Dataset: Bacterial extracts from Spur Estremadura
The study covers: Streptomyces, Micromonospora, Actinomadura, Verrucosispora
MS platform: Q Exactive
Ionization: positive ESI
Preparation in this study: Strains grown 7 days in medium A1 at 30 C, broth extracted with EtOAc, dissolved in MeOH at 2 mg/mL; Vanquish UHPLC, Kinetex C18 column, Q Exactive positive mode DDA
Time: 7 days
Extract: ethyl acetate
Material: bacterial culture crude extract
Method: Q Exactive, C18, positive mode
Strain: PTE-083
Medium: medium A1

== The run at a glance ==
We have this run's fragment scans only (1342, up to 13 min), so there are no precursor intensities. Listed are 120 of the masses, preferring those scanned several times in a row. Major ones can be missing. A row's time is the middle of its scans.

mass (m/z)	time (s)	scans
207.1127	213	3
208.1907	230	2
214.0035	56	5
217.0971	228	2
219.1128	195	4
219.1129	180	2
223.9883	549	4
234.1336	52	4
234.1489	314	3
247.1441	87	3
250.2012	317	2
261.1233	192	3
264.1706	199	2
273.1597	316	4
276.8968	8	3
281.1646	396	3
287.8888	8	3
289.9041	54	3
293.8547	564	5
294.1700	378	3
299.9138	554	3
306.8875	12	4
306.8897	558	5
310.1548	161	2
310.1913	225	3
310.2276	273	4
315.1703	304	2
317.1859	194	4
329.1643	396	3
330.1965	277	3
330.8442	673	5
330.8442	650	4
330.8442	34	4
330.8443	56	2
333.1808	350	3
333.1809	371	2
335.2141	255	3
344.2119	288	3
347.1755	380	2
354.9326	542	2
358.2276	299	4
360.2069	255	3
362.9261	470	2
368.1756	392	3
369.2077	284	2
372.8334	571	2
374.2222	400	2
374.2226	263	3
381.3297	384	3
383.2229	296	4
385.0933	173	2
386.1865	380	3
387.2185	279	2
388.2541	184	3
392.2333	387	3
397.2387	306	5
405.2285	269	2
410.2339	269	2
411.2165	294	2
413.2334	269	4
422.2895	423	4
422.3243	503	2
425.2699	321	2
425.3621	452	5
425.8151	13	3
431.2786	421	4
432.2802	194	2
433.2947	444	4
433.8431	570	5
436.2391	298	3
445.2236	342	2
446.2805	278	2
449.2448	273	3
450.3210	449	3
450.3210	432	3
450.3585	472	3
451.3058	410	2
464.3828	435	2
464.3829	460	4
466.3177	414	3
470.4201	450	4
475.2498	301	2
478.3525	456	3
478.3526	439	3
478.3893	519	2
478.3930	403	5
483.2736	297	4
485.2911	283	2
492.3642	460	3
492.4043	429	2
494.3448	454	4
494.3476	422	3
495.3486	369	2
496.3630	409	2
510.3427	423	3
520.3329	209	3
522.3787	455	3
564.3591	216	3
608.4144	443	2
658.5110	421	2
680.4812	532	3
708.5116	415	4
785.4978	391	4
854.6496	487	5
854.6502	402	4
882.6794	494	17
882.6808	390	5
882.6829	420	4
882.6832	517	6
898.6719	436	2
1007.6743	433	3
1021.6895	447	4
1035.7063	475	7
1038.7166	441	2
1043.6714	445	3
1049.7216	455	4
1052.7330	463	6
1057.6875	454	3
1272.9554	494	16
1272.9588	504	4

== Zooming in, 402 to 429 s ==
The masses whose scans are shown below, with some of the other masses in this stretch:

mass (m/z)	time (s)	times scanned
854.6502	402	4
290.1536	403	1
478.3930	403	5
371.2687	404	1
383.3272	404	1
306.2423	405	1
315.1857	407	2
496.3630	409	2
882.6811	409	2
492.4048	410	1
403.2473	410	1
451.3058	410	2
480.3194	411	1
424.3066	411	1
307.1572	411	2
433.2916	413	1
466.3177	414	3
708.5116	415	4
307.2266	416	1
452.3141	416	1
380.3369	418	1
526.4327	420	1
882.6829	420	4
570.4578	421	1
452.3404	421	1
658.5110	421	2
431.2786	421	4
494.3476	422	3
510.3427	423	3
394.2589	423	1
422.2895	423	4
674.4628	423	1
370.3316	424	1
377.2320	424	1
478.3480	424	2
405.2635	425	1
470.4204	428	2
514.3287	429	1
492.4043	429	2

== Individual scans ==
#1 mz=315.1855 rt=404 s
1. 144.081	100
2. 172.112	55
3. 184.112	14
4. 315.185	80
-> Assigned product ions: 184.112 C13H14N+, 172.112 C12H14N+, 144.081 C10H10N+. The ion is C22H23N2+. (p = 0.99)

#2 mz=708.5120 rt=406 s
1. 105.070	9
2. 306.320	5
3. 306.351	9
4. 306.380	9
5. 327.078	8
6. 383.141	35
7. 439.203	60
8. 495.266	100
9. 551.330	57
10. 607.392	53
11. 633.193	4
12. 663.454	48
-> Mass differences fit C2H7N to 663.454. Low-mass fragments fit 105.070 C8H9+. Ranked ion formulas (unconfirmed): C44H71NO4P+, score 0.14. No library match.

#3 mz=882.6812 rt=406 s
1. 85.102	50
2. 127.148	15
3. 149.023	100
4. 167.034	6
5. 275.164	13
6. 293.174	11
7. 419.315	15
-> Low-mass fragments fit 127.148 C9H19+, 85.102 C6H13+. No formula scored well. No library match.

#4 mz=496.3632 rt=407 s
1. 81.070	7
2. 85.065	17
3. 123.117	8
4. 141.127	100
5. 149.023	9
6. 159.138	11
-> Peaks explained: 159.138 C9H19O2+, 149.023 C8H5O3+, 141.127 C9H17O+, 123.117 C9H15+, 85.065 C5H9O+, 81.070 C6H9+. Ion formula probably C28H50NO6+. (p = 0.72)

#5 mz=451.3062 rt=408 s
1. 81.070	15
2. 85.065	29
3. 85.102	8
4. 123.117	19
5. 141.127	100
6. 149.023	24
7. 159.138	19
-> Ranked ion formulas (unconfirmed): C26H43O6+, score 0.88. If right, neutral C26H42O6, [M+H]+. Assuming C26H43O6+: fragments: 141.127 C9H17O+, 85.065 C5H9O+. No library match.

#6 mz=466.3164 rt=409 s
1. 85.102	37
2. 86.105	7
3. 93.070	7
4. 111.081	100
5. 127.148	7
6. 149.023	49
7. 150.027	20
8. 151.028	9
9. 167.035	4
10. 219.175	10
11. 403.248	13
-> Ion formula probably C26H44NO6+. (p = 0.70)

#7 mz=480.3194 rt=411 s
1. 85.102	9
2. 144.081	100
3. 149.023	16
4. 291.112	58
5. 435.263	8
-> Low-mass fragments fit 144.081 C10H10N+, 85.102 C6H13+. No formula scored well. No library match.

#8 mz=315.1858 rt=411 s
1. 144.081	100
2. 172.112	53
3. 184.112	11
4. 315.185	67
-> The ion is C22H23N2+. (p = 0.99)

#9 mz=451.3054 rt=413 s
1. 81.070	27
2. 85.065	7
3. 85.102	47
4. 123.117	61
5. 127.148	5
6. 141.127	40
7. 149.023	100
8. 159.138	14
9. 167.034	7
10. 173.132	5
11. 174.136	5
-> Ranked ion formulas (unconfirmed): C26H43O6+, score 0.83. Assuming C26H43O6+: assigned product ions: 149.023 C8H5O3+, 123.117 C9H15+. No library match.

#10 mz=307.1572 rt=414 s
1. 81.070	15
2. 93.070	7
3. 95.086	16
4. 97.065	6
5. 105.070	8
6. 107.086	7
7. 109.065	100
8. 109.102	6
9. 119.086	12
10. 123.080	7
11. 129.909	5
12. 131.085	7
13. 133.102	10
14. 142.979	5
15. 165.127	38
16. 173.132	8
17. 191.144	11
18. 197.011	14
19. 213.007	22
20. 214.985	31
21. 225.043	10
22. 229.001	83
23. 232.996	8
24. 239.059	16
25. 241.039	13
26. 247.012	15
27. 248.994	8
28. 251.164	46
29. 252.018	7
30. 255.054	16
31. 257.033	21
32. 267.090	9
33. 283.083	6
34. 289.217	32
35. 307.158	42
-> Low-mass fragments fit 133.102 C10H13+, 119.086 C9H11+, 109.065 C7H9O+, 95.086 C7H11+, 81.070 C6H9+. No formula scored well. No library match.

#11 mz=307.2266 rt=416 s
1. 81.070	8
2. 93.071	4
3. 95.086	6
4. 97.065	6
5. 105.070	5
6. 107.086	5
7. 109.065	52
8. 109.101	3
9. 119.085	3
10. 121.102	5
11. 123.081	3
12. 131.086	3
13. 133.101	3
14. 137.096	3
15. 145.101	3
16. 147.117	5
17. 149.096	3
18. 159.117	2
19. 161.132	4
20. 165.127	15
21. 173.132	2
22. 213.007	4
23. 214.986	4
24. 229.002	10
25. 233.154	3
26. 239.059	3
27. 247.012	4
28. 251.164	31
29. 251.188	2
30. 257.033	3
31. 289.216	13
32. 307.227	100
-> Assigned ions: 289.216 C19H29O2+, 251.164 C15H23O3+, 165.127 C11H17O+, 109.065 C7H9O+. The ion is C19H31O3+. (p = 1.00)

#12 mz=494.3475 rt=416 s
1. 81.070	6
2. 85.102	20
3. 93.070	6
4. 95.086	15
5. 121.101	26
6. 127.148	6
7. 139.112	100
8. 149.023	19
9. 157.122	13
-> Fragments: 139.112 C9H15O+, 121.101 C9H13+, 85.102 C6H13+. The ion is C28H48NO6+. (p = 0.98)

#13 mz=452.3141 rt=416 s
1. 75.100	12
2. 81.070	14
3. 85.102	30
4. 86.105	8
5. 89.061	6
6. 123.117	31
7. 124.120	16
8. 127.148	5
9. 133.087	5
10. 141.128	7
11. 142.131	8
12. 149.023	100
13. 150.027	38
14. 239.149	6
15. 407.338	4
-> Low-mass fragments fit 141.128 C9H17O+, 133.087 C6H13O3+, 123.117 C9H15+, 85.102 C6H13+, 81.070 C6H9+. No formula scored well. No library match.

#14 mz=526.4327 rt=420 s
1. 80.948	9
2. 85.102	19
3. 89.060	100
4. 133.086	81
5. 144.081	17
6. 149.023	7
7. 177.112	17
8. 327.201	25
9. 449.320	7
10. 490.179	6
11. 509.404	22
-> Fragments: 509.404 C27H57O8+, 327.201 C14H31O8+. Ion C27H60NO8+, likely [M+NH4]+ of C27H56O8; structure open. (p = 0.95). Likely class: Organooxygen compounds.
Ranked candidates for C27H56O8 [M+NH4]+:
- CCCCCCCCCCCCCOCCOCCOCCOCCOCCOCCOCCO, p=19%
- CCCCCCCCCCCC(C)OCCOCCOCCOCCOCCOCCOCCO (in silico), p=10%
- something else, p=71%

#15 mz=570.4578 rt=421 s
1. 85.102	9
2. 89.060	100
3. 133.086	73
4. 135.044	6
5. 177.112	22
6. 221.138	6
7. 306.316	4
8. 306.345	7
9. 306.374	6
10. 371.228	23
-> Peaks explained: 371.228 C16H35O9+, 133.086 C6H13O3+, 89.060 C4H9O2+. Ion C29H64NO9+, likely [M+NH4]+ of C29H60O9; structure open. (p = 0.94). Likely class: Organooxygen compounds.
Ranked candidates for C29H60O9 [M+NH4]+:
- CCCCCCCCCCCC(C)OCCOCCOCCOCCOCCOCCOCCOCCO, p=26%
- CCCCCCCCCCCCCOCCOCCOCCOCCOCCOCCOCCOCCO, p=14%
- CCCCCCCCCCC(CC)OCCOCCOCCOCCOCCOCCOCCOCCO (in silico), p=4%
- CCCCCCC(CCCCCC)OCCOCCOCCOCCOCCOCCOCCOCCO (in silico), p=3%
- something else, p=53%

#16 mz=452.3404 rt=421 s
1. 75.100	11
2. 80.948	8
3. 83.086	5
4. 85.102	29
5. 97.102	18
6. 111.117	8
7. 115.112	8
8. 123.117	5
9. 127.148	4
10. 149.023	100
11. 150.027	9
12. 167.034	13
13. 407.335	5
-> Assigned ions: 149.023 C8H5O3+, 97.102 C7H13+, 85.102 C6H13+. Ion C26H46NO5+, likely [M+NH4]+ of C26H42O5; structure open. (p = 0.91)

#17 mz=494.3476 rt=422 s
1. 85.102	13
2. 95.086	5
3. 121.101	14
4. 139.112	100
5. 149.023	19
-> Fragment formulas: 149.023 C8H5O3+, 139.112 C9H15O+. The ion is C28H48NO6+. (p = 0.98)

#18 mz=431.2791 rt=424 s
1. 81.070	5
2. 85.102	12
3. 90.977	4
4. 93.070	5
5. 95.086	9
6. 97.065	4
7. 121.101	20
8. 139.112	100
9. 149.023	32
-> Level 4: C26H38O5 | [M+H]+.

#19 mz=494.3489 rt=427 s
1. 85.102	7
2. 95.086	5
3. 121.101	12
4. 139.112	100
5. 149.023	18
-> Assigned product ions: 149.023 C8H5O3+, 139.112 C9H15O+, 121.101 C9H13+, 85.102 C6H13+. The ion is C28H48NO6+. (p = 0.98)

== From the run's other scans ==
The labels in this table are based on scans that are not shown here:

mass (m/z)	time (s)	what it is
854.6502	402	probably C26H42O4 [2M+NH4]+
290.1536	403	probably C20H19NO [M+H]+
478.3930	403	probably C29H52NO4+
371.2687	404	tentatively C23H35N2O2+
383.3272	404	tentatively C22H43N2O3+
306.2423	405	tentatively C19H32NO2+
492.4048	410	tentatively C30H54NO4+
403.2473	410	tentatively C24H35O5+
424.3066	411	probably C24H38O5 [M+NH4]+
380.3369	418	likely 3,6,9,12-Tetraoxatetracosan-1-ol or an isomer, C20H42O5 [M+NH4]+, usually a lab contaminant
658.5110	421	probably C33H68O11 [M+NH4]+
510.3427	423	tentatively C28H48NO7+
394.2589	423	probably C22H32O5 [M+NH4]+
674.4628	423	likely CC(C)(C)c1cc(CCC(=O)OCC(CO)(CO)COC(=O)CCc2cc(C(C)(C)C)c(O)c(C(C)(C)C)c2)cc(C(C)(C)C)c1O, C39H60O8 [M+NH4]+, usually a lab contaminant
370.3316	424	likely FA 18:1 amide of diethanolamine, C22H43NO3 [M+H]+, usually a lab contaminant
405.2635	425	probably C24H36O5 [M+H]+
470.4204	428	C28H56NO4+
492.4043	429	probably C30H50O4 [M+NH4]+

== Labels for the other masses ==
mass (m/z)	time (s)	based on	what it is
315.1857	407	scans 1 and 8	C22H23N2+
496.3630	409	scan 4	tentatively C28H50NO6+
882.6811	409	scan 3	not assigned
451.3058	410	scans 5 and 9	not assigned
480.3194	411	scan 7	not assigned
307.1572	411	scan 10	not assigned
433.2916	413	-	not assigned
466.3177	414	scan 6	tentatively C26H44NO6+
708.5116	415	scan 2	not assigned
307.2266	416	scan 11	C19H31O3+
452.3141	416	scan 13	not assigned
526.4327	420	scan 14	probably C27H56O8 [M+NH4]+
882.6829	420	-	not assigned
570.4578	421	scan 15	probably C29H60O9 [M+NH4]+
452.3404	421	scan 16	probably C26H42O5 [M+NH4]+
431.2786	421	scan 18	probably C26H38O5 [M+H]+
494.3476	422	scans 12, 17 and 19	C28H48NO6+
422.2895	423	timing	probably [M+NH4]+ of the molecule that gives 405.2635 (C24H36O5)
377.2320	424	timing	probably [M+H]+ of the molecule that gives 394.2589 (C22H32O5)
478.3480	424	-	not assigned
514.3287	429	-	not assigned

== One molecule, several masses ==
- At 423 s, 2 masses probably come from one molecule, C22H32O5: 394.2589 [M+NH4]+ and 377.2320 [M+H]+.
- At 425 s, 2 masses probably come from one molecule, C24H36O5: 405.2635 [M+H]+ and 422.2895 [M+NH4]+.